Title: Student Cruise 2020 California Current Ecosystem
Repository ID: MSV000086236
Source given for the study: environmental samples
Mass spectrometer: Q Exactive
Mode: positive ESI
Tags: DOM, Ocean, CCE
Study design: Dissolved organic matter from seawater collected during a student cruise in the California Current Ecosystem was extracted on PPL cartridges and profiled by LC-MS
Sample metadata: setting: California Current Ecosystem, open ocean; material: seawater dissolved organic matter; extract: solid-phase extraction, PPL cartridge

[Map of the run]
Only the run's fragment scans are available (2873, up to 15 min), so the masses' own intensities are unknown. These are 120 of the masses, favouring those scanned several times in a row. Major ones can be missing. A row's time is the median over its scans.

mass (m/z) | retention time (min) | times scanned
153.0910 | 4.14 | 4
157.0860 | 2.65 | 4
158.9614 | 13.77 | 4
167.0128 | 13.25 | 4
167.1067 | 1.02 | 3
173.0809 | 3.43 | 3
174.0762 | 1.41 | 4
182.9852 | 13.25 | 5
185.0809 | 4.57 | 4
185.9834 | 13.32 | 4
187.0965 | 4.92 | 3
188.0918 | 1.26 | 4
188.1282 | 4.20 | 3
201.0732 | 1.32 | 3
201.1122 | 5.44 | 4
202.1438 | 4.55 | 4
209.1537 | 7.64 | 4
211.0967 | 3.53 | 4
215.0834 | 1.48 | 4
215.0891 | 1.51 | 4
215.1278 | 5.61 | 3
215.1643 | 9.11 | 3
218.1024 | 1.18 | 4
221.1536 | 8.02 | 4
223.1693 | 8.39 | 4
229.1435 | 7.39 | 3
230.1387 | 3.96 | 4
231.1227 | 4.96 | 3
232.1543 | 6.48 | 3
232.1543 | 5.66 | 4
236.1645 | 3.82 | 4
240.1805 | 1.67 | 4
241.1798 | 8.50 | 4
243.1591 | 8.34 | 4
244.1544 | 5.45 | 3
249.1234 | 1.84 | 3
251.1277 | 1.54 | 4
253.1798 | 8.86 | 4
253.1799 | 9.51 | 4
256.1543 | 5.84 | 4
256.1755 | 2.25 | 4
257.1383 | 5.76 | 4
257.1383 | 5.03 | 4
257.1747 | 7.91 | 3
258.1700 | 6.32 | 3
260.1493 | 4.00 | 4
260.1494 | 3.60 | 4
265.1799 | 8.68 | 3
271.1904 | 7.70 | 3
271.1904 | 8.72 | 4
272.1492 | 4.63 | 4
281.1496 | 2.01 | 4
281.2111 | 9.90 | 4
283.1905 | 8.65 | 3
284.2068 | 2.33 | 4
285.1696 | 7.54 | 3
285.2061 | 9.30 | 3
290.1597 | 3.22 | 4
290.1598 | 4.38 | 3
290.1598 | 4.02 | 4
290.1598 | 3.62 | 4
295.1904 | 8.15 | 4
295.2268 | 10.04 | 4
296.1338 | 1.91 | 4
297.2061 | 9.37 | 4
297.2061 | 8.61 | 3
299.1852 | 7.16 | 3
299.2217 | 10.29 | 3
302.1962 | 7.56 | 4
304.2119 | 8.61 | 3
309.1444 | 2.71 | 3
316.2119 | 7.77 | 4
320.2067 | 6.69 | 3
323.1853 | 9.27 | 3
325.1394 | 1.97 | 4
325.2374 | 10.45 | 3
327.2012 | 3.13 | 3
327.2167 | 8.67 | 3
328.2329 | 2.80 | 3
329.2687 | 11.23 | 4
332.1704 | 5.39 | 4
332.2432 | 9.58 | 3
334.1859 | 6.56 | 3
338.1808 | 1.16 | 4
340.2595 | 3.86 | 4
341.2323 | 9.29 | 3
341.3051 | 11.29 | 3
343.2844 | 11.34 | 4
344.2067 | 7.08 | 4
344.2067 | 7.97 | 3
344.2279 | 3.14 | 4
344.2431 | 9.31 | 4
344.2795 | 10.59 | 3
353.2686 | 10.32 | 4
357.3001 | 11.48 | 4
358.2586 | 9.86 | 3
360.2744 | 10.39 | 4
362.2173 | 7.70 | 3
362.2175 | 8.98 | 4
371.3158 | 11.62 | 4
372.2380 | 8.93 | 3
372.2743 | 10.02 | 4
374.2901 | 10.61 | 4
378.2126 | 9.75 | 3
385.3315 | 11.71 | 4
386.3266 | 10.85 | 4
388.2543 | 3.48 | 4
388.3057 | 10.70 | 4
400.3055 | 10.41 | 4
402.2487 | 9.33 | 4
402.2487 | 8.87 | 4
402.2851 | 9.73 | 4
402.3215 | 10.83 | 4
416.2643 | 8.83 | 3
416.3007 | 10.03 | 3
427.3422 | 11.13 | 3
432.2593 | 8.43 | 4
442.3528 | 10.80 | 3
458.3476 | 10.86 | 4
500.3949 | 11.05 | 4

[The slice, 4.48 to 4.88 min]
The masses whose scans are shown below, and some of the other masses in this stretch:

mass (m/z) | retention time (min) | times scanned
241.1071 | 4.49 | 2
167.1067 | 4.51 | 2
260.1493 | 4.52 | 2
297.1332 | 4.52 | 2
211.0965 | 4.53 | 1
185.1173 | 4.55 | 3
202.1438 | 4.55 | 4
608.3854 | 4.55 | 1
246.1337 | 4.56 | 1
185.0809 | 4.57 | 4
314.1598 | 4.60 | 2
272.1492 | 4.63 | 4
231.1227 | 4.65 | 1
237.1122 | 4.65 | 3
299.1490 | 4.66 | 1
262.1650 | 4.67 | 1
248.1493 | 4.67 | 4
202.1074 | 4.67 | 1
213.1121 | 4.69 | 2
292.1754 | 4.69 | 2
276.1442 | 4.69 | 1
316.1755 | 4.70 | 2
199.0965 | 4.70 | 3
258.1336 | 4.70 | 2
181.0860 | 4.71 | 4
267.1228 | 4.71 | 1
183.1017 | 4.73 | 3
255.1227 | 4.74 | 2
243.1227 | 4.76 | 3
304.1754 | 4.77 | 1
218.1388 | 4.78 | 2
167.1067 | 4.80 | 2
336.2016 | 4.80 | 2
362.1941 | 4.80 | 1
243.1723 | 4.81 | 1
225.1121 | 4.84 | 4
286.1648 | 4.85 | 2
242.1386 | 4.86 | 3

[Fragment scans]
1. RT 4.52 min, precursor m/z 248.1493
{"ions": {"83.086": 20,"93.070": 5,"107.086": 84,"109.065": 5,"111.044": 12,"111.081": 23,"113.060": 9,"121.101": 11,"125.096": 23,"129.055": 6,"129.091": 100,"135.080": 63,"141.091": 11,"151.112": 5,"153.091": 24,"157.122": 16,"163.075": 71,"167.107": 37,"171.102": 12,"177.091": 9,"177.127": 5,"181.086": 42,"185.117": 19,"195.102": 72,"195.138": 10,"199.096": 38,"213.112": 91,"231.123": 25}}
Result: Ion C11H22NO5+, likely [M+NH4]+ of C11H18O5; structure open. Confidence 0.99.
Fragment ions:
- 83.086 C6H11+
- 93.070 C7H9+
- 107.086 C8H11+
- 109.065 C7H9O+
- 111.044 C6H7O2+
- 111.081 C7H11O+
- 113.060 C6H9O2+
- 129.055 C6H9O3+
- 129.091 C7H13O2+
- 141.091 C8H13O2+
- 151.112 C10H15O+
- 153.091 C9H13O2+
- 157.122 C9H17O2+ (C2H5NO3 lost)
- 163.075 C10H11O2+
- 167.107 C10H15O2+
- 171.102 C9H15O3+ (C2H7NO2 lost)
- 177.091 C11H13O2+
- 181.086 C10H13O3+
- 185.117 C10H17O3+ (CH5NO2 lost)
- 195.102 C11H15O3+ (2 H2O + NH3 lost)
- 199.096 C10H15O4+
- 213.112 C11H17O4+ (H2O + NH3 lost)
- 231.123 C11H19O5+ (NH3 lost)

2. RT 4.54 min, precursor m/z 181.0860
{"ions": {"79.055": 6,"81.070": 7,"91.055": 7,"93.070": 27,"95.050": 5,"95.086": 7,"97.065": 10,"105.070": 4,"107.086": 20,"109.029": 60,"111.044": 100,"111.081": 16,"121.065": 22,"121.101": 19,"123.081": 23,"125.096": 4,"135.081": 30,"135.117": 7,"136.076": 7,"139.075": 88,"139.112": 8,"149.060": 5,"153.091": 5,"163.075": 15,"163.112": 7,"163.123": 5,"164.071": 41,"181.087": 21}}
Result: The ion is C10H13O3+. Confidence 1.00.
Fragment ions:
- 79.055 C6H7+
- 81.070 C6H9+
- 91.055 C7H7+ (C3H6O3 lost)
- 93.070 C7H9+ (C3H4O3 lost)
- 95.050 C6H7O+ (C4H6O2 lost)
- 95.086 C7H11+ (C3H2O3 lost)
- 97.065 C6H9O+ (C4H4O2 lost)
- 105.070 C8H9+ (C2H4O3 lost)
- 107.086 C8H11+ (C2H2O3 lost)
- 109.029 C6H5O2+ (C4H8O lost)
- 111.044 C6H7O2+ (C4H6O lost)
- 111.081 C7H11O+ (C3H2O2 lost)
- 121.065 C8H9O+ (C2H4O2 lost)
- 139.075 C8H11O2+ (C2H2O lost)
- 149.060 C9H9O2+ (CH4O lost)
- 153.091 C9H13O2+ (CO lost)
- 163.075 C10H11O2+ (H2O lost)
- 181.087 C10H13O3+ (precursor)

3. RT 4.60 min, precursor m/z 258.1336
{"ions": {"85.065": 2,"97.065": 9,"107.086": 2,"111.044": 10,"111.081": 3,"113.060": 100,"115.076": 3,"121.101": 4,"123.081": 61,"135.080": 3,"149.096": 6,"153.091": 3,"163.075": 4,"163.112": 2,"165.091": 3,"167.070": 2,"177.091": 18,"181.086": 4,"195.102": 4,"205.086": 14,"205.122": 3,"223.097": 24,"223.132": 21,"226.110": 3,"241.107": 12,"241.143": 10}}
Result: The ion is C12H20NO5+. Confidence 1.00.
Fragment ions:
- 97.065 C6H9O+
- 111.044 C6H7O2+
- 113.060 C6H9O2+
- 149.096 C10H13O+
- 177.091 C11H13O2+
- 181.086 C10H13O3+ (C2H7NO2 lost)
- 195.102 C11H15O3+ (CH5NO2 lost)
- 205.086 C12H13O3+ (2 H2O + NH3 lost)
- 223.097 C12H15O4+ (H2O + NH3 lost)

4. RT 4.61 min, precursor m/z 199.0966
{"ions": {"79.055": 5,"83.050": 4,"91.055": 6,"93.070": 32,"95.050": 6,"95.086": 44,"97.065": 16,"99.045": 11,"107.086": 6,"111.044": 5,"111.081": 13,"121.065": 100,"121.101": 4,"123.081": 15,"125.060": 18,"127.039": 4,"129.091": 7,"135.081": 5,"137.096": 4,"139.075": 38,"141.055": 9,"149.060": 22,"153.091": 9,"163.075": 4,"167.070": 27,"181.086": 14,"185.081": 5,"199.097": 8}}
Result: The ion is C10H15O4+. Confidence 1.00.
Fragment ions:
- 79.055 C6H7+
- 83.050 C5H7O+
- 91.055 C7H7+
- 93.070 C7H9+
- 95.050 C6H7O+
- 95.086 C7H11+
- 97.065 C6H9O+
- 99.045 C5H7O2+
- 107.086 C8H11+ (C2H4O4 lost)
- 111.044 C6H7O2+ (C4H8O2 lost)
- 111.081 C7H11O+ (C3H4O3 lost)
- 121.065 C8H9O+ (C2H6O3 lost)
- 125.060 C7H9O2+ (C3H6O2 lost)
- 127.039 C6H7O3+ (C4H8O lost)
- 129.091 C7H13O2+ (C3H2O2 lost)
- 139.075 C8H11O2+ (C2H4O2 lost)
- 141.055 C7H9O3+ (C3H6O lost)
- 149.060 C9H9O2+
- 153.091 C9H13O2+ (CH2O2 lost)
- 163.075 C10H11O2+ (2 H2O lost)
- 167.070 C9H11O3+ (CH4O lost)
- 181.086 C10H13O3+ (H2O lost)
- 185.081 C9H13O4+ (CH2 lost)
- 199.097 C10H15O4+ (precursor)

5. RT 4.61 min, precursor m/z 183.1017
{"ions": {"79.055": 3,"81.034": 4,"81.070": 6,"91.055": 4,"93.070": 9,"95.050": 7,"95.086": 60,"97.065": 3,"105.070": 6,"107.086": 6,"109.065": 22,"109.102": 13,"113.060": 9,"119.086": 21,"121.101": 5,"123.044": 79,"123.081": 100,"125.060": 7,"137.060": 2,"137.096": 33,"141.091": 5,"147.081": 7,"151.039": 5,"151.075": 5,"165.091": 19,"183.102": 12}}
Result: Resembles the [M+H]+ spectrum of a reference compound (COc1ccc(OC)c(CCN)c1, m/z 182.1176); the precursor differs by +O -HN. Ion C10H15O3+, neutral C10H14O3. Treat the relationship as a lead only.
Fragment ions:
- 79.055 C6H7+
- 81.070 C6H9+
- 91.055 C7H7+ (C3H8O3 lost)
- 93.070 C7H9+ (C3H6O3 lost)
- 95.086 C7H11+ (C3H4O3 lost)
- 97.065 C6H9O+ (C4H6O2 lost)
- 105.070 C8H9+ (C2H6O3 lost)
- 107.086 C8H11+ (C2H4O3 lost)
- 109.065 C7H9O+ (C3H6O2 lost)
- 109.102 C8H13+ (C2H2O3 lost)
- 113.060 C6H9O2+ (C4H6O lost)
- 119.086 C9H11+ (CH2O2 + H2O lost)
- 123.044 C7H7O2+ (C3H8O lost)
- 125.060 C7H9O2+ (C3H6O lost)
- 141.091 C8H13O2+ (C2H2O lost)
- 147.081 C10H11O+ (2 H2O lost)
- 151.075 C9H11O2+ (CH4O lost)
- 165.091 C10H13O2+ (H2O lost)
- 183.102 C10H15O3+ (precursor)

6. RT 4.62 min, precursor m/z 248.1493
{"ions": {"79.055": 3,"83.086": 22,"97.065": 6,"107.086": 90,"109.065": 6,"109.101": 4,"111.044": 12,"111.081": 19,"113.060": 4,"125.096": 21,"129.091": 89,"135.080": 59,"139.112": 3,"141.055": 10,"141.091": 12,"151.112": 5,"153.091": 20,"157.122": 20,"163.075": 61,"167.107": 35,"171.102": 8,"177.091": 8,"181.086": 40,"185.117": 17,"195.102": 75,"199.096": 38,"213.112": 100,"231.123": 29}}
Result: Ion C11H22NO5+, likely [M+NH4]+ of C11H18O5; structure open. Confidence 0.99.
Fragment ions:
- 83.086 C6H11+
- 97.065 C6H9O+
- 107.086 C8H11+
- 109.065 C7H9O+
- 111.044 C6H7O2+
- 111.081 C7H11O+
- 129.091 C7H13O2+
- 141.091 C8H13O2+
- 151.112 C10H15O+
- 153.091 C9H13O2+
- 157.122 C9H17O2+ (C2H5NO3 lost)
- 163.075 C10H11O2+
- 167.107 C10H15O2+
- 171.102 C9H15O3+ (C2H7NO2 lost)
- 177.091 C11H13O2+
- 181.086 C10H13O3+
- 185.117 C10H17O3+ (CH5NO2 lost)
- 195.102 C11H15O3+ (2 H2O + NH3 lost)
- 199.096 C10H15O4+
- 213.112 C11H17O4+ (H2O + NH3 lost)
- 231.123 C11H19O5+ (NH3 lost)

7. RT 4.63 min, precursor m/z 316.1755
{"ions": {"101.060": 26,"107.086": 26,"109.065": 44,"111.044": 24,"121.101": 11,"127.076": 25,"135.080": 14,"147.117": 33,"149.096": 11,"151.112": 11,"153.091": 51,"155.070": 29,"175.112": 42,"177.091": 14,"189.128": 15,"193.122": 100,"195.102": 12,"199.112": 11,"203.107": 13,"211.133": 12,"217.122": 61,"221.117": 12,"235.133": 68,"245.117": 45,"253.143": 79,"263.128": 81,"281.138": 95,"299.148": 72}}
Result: Ion C15H26NO6+, likely [M+NH4]+ of C15H22O6; structure open. Confidence 0.99.
Fragment ions:
- 101.060 C5H9O2+
- 107.086 C8H11+
- 109.065 C7H9O+
- 111.044 C6H7O2+
- 127.076 C7H11O2+
- 147.117 C11H15+
- 149.096 C10H13O+
- 151.112 C10H15O+
- 153.091 C9H13O2+
- 155.070 C8H11O3+
- 175.112 C12H15O+
- 189.128 C13H17O+
- 193.122 C12H17O2+
- 195.102 C11H15O3+
- 199.112 C14H15O+
- 203.107 C13H15O2+
- 211.133 C12H19O3+
- 217.122 C14H17O2+
- 221.117 C13H17O3+
- 235.133 C14H19O3+
- 245.117 C15H17O3+
- 253.143 C14H21O4+ (CH5NO2 lost)
- 263.128 C15H19O4+ (2 H2O + NH3 lost)

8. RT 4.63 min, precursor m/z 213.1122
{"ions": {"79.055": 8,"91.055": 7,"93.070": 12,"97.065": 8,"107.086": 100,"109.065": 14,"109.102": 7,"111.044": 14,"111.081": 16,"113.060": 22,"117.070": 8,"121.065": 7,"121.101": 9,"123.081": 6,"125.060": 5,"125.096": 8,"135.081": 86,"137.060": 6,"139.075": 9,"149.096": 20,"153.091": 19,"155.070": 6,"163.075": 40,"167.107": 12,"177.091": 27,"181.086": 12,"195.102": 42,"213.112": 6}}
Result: The ion is C11H17O4+. Confidence 1.00.
Fragment ions:
- 79.055 C6H7+
- 91.055 C7H7+
- 93.070 C7H9+
- 97.065 C6H9O+
- 107.086 C8H11+
- 109.065 C7H9O+
- 109.102 C8H13+
- 111.044 C6H7O2+
- 111.081 C7H11O+
- 113.060 C6H9O2+
- 117.070 C9H9+
- 121.065 C8H9O+ (C3H8O3 lost)
- 125.060 C7H9O2+ (C4H8O2 lost)
- 137.060 C8H9O2+ (C3H8O2 lost)
- 139.075 C8H11O2+ (C3H6O2 lost)
- 149.096 C10H13O+ (CH2O2 + H2O lost)
- 153.091 C9H13O2+ (C2H4O2 lost)
- 155.070 C8H11O3+ (C3H6O lost)
- 163.075 C10H11O2+
- 167.107 C10H15O2+ (CH2O2 lost)
- 177.091 C11H13O2+ (2 H2O lost)
- 181.086 C10H13O3+ (CH4O lost)
- 195.102 C11H15O3+ (H2O lost)
- 213.112 C11H17O4+ (precursor)

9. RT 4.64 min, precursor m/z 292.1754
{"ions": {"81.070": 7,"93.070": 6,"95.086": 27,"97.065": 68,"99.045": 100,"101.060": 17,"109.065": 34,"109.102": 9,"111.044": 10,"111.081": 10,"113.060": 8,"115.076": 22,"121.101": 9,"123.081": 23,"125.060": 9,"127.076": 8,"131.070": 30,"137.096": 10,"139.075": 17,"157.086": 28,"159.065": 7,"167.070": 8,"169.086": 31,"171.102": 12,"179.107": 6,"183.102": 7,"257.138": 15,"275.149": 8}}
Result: Tentative composition C13H26NO6+. Confidence 0.58.
Fragment ions:
- 81.070 C6H9+
- 93.070 C7H9+
- 95.086 C7H11+
- 97.065 C6H9O+
- 99.045 C5H7O2+
- 101.060 C5H9O2+
- 109.065 C7H9O+
- 109.102 C8H13+
- 111.044 C6H7O2+
- 111.081 C7H11O+
- 113.060 C6H9O2+
- 115.076 C6H11O2+
- 125.060 C7H9O2+
- 127.076 C7H11O2+
- 131.070 C6H11O3+
- 139.075 C8H11O2+
- 157.086 C8H13O3+
- 159.065 C7H11O4+
- 171.102 C9H15O3+
- 179.107 C11H15O2+
- 183.102 C10H15O3+
- 257.138 C13H21O5+ (H2O + NH3 lost)
- 275.149 C13H23O6+ (NH3 lost)

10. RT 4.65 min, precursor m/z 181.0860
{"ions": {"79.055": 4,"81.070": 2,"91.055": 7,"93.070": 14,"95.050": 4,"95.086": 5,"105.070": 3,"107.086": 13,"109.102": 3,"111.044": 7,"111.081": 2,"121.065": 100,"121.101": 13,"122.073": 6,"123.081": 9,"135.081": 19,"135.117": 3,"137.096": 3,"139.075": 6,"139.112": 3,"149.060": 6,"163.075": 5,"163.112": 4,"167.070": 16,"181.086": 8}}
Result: The ion is C10H13O3+. Confidence 1.00.
Fragment ions:
- 91.055 C7H7+ (C3H6O3 lost)
- 93.070 C7H9+ (C3H4O3 lost)
- 95.086 C7H11+ (C3H2O3 lost)
- 107.086 C8H11+ (C2H2O3 lost)
- 111.044 C6H7O2+ (C4H6O lost)
- 121.065 C8H9O+ (C2H4O2 lost)
- 139.075 C8H11O2+ (C2H2O lost)
- 149.060 C9H9O2+ (CH4O lost)
- 163.075 C10H11O2+ (H2O lost)
- 167.070 C9H11O3+ (CH2 lost)
- 181.086 C10H13O3+ (precursor)

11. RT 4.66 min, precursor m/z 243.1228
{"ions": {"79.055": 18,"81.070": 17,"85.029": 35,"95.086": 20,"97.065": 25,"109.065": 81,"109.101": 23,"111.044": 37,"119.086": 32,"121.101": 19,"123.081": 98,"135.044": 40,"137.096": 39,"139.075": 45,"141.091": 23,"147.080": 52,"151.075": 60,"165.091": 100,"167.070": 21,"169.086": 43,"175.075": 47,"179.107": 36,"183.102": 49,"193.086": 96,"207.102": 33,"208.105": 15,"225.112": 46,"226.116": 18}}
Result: Ion C12H19O5+, likely [M+H]+ of C12H18O5; structure open. Confidence 0.82.
Fragment ions:
- 79.055 C6H7+
- 81.070 C6H9+
- 85.029 C4H5O2+
- 95.086 C7H11+
- 97.065 C6H9O+
- 109.065 C7H9O+
- 109.101 C8H13+
- 111.044 C6H7O2+
- 119.086 C9H11+
- 139.075 C8H11O2+
- 141.091 C8H13O2+
- 147.080 C10H11O+
- 151.075 C9H11O2+ (C3H8O3 lost)
- 165.091 C10H13O2+ (C2H6O3 lost)
- 167.070 C9H11O3+ (C3H8O2 lost)
- 169.086 C9H13O3+ (C3H6O2 lost)
- 175.075 C11H11O2+
- 179.107 C11H15O2+ (CH2O2 + H2O lost)
- 183.102 C10H15O3+ (C2H4O2 lost)
- 193.086 C11H13O3+
- 207.102 C12H15O3+ (2 H2O lost)
- 225.112 C12H17O4+ (H2O lost)

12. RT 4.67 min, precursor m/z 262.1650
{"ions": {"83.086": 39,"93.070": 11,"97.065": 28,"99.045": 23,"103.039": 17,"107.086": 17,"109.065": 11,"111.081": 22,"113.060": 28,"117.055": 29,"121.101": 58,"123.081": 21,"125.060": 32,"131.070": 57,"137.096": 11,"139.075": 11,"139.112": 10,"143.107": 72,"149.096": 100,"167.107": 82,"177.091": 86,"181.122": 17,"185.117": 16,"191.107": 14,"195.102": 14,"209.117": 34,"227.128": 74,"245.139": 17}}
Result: The ion is C12H24NO5+. Confidence 1.00.
Fragment ions:
- 83.086 C6H11+
- 93.070 C7H9+
- 97.065 C6H9O+
- 99.045 C5H7O2+
- 103.039 C4H7O3+
- 107.086 C8H11+
- 109.065 C7H9O+
- 111.081 C7H11O+
- 113.060 C6H9O2+
- 117.055 C5H9O3+
- 125.060 C7H9O2+
- 131.070 C6H11O3+
- 139.075 C8H11O2+
- 139.112 C9H15O+
- 143.107 C8H15O2+
- 149.096 C10H13O+
- 167.107 C10H15O2+
- 177.091 C11H13O2+
- 181.122 C11H17O2+
- 185.117 C10H17O3+ (C2H7NO2 lost)
- 191.107 C12H15O2+
- 195.102 C11H15O3+
- 209.117 C12H17O3+ (2 H2O + NH3 lost)
- 227.128 C12H19O4+ (H2O + NH3 lost)
- 245.139 C12H21O5+ (NH3 lost)

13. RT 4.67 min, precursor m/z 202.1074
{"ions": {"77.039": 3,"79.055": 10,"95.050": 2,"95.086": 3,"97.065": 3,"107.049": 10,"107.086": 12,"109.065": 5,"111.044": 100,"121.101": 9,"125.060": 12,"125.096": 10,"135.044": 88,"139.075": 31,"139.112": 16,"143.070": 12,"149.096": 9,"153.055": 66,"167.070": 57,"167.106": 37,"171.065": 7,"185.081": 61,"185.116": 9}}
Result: Ion C9H16NO4+, likely [M+NH4]+ of C9H12O4; structure open. Confidence 0.98.
Possible structures for C9H12O4 [M+NH4]+ (probability):
- methyl 3-[5-(hydroxymethyl)furan-2-yl]propanoate, COC(=O)CCc1ccc(CO)o1 (8%)
- methyl 2-(2-methyl-4-methylidene-5-oxooxolan-2-yl)acetate, C=C1CC(C)(CC(=O)OC)OC1=O (4%)
- methyl 2-[(2S,3R)-3-ethenyl-5-oxooxolan-2-yl]acetate, C=CC1CC(=O)OC1CC(=O)OC (3%)
- none of these (85%)
Fragment ions:
- 79.055 C6H7+
- 107.049 C7H7O+
- 107.086 C8H11+ (CH5NO4 lost)
- 109.065 C7H9O+ (C2H7NO3 lost)
- 111.044 C6H7O2+ (C3H9NO2 lost)
- 125.060 C7H9O2+ (C2H7NO2 lost)
- 135.044 C8H7O2+
- 139.075 C8H11O2+ (CH5NO2 lost)
- 143.070 C7H11O3+ (C2H5NO lost)
- 153.055 C8H9O3+
- 167.070 C9H11O3+ (H2O + NH3 lost)
- 171.065 C8H11O4+ (CH5N lost)
- 185.081 C9H13O4+ (NH3 lost)

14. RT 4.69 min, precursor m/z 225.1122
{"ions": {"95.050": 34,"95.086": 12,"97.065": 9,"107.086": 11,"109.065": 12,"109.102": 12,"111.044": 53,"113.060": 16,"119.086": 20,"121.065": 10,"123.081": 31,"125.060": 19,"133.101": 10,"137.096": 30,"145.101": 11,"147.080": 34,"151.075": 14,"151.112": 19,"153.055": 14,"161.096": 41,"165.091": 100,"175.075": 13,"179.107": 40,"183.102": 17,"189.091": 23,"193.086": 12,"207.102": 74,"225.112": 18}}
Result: The ion is C12H17O4+. Confidence 1.00.
Fragment ions:
- 95.050 C6H7O+
- 95.086 C7H11+
- 97.065 C6H9O+
- 107.086 C8H11+
- 109.065 C7H9O+
- 109.102 C8H13+
- 111.044 C6H7O2+
- 113.060 C6H9O2+
- 119.086 C9H11+
- 121.065 C8H9O+
- 125.060 C7H9O2+
- 145.101 C11H13+ (CH4O4 lost)
- 147.080 C10H11O+ (C2H6O3 lost)
- 151.075 C9H11O2+ (C3H6O2 lost)
- 151.112 C10H15O+ (C2H2O3 lost)
- 153.055 C8H9O3+ (C4H8O lost)
- 161.096 C11H13O+ (CH2O2 + H2O lost)
- 165.091 C10H13O2+ (C2H4O2 lost)
- 175.075 C11H11O2+
- 179.107 C11H15O2+ (CH2O2 lost)
- 183.102 C10H15O3+ (C2H2O lost)
- 189.091 C12H13O2+ (2 H2O lost)
- 193.086 C11H13O3+ (CH4O lost)
- 207.102 C12H15O3+ (H2O lost)
- 225.112 C12H17O4+ (precursor)

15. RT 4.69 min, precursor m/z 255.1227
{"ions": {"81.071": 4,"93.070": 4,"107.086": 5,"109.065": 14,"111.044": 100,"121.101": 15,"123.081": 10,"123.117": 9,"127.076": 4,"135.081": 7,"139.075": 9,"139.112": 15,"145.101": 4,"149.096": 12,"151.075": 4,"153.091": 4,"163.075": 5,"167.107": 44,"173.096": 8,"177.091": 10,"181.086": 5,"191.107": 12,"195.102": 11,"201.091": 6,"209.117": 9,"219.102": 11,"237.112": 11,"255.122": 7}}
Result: The ion is C13H19O5+. Confidence 0.99.
Fragment ions:
- 93.070 C7H9+
- 107.086 C8H11+
- 109.065 C7H9O+
- 111.044 C6H7O2+
- 139.075 C8H11O2+
- 139.112 C9H15O+
- 149.096 C10H13O+
- 151.075 C9H11O2+
- 163.075 C10H11O2+ (C3H8O3 lost)
- 167.107 C10H15O2+ (C3H4O3 lost)
- 173.096 C12H13O+
- 177.091 C11H13O2+ (C2H6O3 lost)
- 181.086 C10H13O3+ (C3H6O2 lost)
- 191.107 C12H15O2+ (CH2O2 + H2O lost)
- 195.102 C11H15O3+ (C2H4O2 lost)
- 201.091 C13H13O2+ (3 H2O lost)
- 209.117 C12H17O3+ (CH2O2 lost)
- 219.102 C13H15O3+ (2 H2O lost)
- 237.112 C13H17O4+ (H2O lost)
- 255.122 C13H19O5+ (precursor)

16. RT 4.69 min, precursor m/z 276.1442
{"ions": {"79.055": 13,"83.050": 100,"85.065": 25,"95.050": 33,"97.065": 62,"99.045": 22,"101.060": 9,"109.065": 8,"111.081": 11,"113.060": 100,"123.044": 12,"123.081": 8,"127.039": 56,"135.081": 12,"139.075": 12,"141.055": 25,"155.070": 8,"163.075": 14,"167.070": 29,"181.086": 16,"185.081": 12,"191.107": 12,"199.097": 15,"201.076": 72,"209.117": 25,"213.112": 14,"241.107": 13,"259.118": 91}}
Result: The ion is C12H22NO6+. Confidence 0.99.
Fragment ions:
- 79.055 C6H7+
- 83.050 C5H7O+
- 85.065 C5H9O+
- 95.050 C6H7O+
- 97.065 C6H9O+
- 99.045 C5H7O2+
- 101.060 C5H9O2+
- 109.065 C7H9O+
- 111.081 C7H11O+
- 113.060 C6H9O2+
- 123.044 C7H7O2+
- 127.039 C6H7O3+
- 139.075 C8H11O2+
- 141.055 C7H9O3+
- 155.070 C8H11O3+
- 163.075 C10H11O2+
- 167.070 C9H11O3+
- 181.086 C10H13O3+
- 185.081 C9H13O4+ (C3H9NO2 lost)
- 199.097 C10H15O4+ (C2H7NO2 lost)
- 201.076 C9H13O5+ (C3H9NO lost)
- 213.112 C11H17O4+ (CH5NO2 lost)
- 241.107 C12H17O5+ (H2O + NH3 lost)
- 259.118 C12H19O6+ (NH3 lost)

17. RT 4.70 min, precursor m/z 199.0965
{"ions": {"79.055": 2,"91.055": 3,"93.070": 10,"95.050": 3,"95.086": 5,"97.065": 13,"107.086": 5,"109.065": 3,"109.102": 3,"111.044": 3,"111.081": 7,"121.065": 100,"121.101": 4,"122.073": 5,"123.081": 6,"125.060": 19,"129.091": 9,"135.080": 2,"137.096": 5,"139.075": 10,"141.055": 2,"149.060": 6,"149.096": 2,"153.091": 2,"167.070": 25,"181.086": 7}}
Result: The ion is C10H15O4+. Confidence 1.00.
Fragment ions:
- 93.070 C7H9+
- 95.086 C7H11+
- 97.065 C6H9O+
- 107.086 C8H11+ (C2H4O4 lost)
- 111.081 C7H11O+ (C3H4O3 lost)
- 121.065 C8H9O+ (C2H6O3 lost)
- 125.060 C7H9O2+ (C3H6O2 lost)
- 129.091 C7H13O2+ (C3H2O2 lost)
- 139.075 C8H11O2+ (C2H4O2 lost)
- 149.060 C9H9O2+
- 167.070 C9H11O3+ (CH4O lost)
- 181.086 C10H13O3+ (H2O lost)

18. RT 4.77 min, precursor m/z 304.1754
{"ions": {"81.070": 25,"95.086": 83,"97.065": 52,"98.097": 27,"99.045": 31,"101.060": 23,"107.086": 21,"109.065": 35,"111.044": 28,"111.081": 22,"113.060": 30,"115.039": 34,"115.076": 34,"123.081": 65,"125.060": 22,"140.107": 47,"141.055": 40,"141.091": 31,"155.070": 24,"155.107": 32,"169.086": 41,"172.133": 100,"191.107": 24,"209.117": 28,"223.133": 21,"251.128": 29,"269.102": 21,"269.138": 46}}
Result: The ion is C14H26NO6+. Confidence 0.99.
Fragment ions:
- 81.070 C6H9+
- 95.086 C7H11+
- 97.065 C6H9O+
- 98.097 C6H12N+
- 99.045 C5H7O2+
- 101.060 C5H9O2+
- 107.086 C8H11+
- 109.065 C7H9O+
- 111.044 C6H7O2+
- 111.081 C7H11O+
- 113.060 C6H9O2+
- 115.039 C5H7O3+
- 115.076 C6H11O2+
- 125.060 C7H9O2+
- 140.107 C8H14NO+
- 141.055 C7H9O3+
- 141.091 C8H13O2+
- 155.070 C8H11O3+
- 155.107 C9H15O2+
- 169.086 C9H13O3+
- 172.133 C9H18NO2+
- 191.107 C12H15O2+
- 209.117 C12H17O3+
- 223.133 C13H19O3+
- 251.128 C14H19O4+ (2 H2O + NH3 lost)

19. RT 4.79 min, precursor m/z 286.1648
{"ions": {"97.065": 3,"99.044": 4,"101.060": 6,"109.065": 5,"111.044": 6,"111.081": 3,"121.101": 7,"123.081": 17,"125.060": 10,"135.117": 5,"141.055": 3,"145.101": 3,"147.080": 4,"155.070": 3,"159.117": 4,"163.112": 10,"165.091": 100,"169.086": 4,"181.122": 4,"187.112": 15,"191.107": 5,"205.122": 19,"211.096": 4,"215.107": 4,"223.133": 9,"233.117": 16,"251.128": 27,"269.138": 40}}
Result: Ion C14H24NO5+, likely [M+NH4]+ of C14H20O5; structure open. Confidence 0.99.
Fragment ions:
- 99.044 C5H7O2+
- 101.060 C5H9O2+
- 109.065 C7H9O+
- 111.044 C6H7O2+
- 125.060 C7H9O2+
- 147.080 C10H11O+
- 163.112 C11H15O+
- 165.091 C10H13O2+
- 169.086 C9H13O3+
- 187.112 C13H15O+
- 191.107 C12H15O2+
- 205.122 C13H17O2+
- 215.107 C14H15O2+
- 223.133 C13H19O3+ (CH5NO2 lost)
- 233.117 C14H17O3+ (2 H2O + NH3 lost)
- 251.128 C14H19O4+ (H2O + NH3 lost)

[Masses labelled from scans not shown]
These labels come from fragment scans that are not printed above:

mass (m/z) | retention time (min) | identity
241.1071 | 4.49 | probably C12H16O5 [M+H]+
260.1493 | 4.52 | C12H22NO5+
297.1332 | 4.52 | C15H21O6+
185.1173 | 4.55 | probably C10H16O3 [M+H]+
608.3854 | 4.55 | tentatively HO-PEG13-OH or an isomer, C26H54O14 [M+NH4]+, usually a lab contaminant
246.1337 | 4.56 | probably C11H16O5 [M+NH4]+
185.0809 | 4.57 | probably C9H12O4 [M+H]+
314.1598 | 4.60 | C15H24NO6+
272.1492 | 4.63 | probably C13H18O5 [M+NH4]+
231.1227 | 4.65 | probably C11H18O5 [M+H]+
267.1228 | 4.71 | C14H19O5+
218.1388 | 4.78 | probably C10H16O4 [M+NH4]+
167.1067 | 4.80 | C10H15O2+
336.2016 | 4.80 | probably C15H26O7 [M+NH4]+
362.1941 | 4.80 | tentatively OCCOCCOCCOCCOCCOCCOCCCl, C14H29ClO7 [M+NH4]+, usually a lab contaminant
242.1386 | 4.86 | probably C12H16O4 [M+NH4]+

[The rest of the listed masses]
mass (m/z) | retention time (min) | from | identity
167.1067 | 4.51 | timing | probably [M+H-H2O]+ of the molecule that gives 185.1173 (C10H16O3)
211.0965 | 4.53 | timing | probably [M+H-H2O]+ of the molecule that gives 246.1337 (C11H16O5)
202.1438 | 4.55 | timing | probably [M+NH4]+ of the molecule that gives 185.1173 (C10H16O3)
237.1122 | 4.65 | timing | probably [M+H-H2O]+ of the molecule that gives 272.1492 (C13H18O5)
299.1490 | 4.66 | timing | probably [M+H]+ of the molecule that gives 316.1755 (C15H22O6)
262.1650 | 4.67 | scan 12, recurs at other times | C12H24NO5+ (perhaps background, or a peak's tail)
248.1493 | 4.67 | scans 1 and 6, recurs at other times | probably C11H18O5 [M+NH4]+ (perhaps background, or a peak's tail)
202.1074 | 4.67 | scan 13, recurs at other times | probably C9H12O4 [M+NH4]+ (perhaps background, or a peak's tail)
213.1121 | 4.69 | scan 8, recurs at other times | C11H17O4+ (perhaps background, or a peak's tail)
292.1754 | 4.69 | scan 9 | tentatively C13H26NO6+
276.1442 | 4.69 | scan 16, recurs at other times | C12H22NO6+ (perhaps background, or a peak's tail)
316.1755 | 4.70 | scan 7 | probably C15H22O6 [M+NH4]+
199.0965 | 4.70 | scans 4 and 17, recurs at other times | C10H15O4+ (perhaps background, or a peak's tail)
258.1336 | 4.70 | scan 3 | C12H20NO5+
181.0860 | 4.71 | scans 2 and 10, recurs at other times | C10H13O3+ (perhaps background, or a peak's tail)
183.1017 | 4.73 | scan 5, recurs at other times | probably C10H14O3 [M+H]+ (perhaps background, or a peak's tail)
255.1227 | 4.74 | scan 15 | C13H19O5+
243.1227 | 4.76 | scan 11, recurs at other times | probably C12H18O5 [M+H]+ (perhaps background, or a peak's tail)
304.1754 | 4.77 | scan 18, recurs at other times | C14H26NO6+ (perhaps background, or a peak's tail)
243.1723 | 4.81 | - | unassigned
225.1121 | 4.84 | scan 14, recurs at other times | C12H17O4+ (perhaps background, or a peak's tail)
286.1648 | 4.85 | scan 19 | probably C14H20O5 [M+NH4]+

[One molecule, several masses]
- At 4.55 min, 3 masses probably come from one molecule, C10H16O3: 185.1173 [M+H]+, 202.1438 [M+NH4]+ and 167.1067 [M+H-H2O]+.
- At 4.56 min, 2 masses probably come from one molecule, C11H16O5: 246.1337 [M+NH4]+ and 211.0965 [M+H-H2O]+.
- At 4.63 min, 2 masses probably come from one molecule, C13H18O5: 272.1492 [M+NH4]+ and 237.1122 [M+H-H2O]+.
- At 4.70 min, 2 masses probably come from one molecule, C15H22O6: 316.1755 [M+NH4]+ and 299.1490 [M+H]+.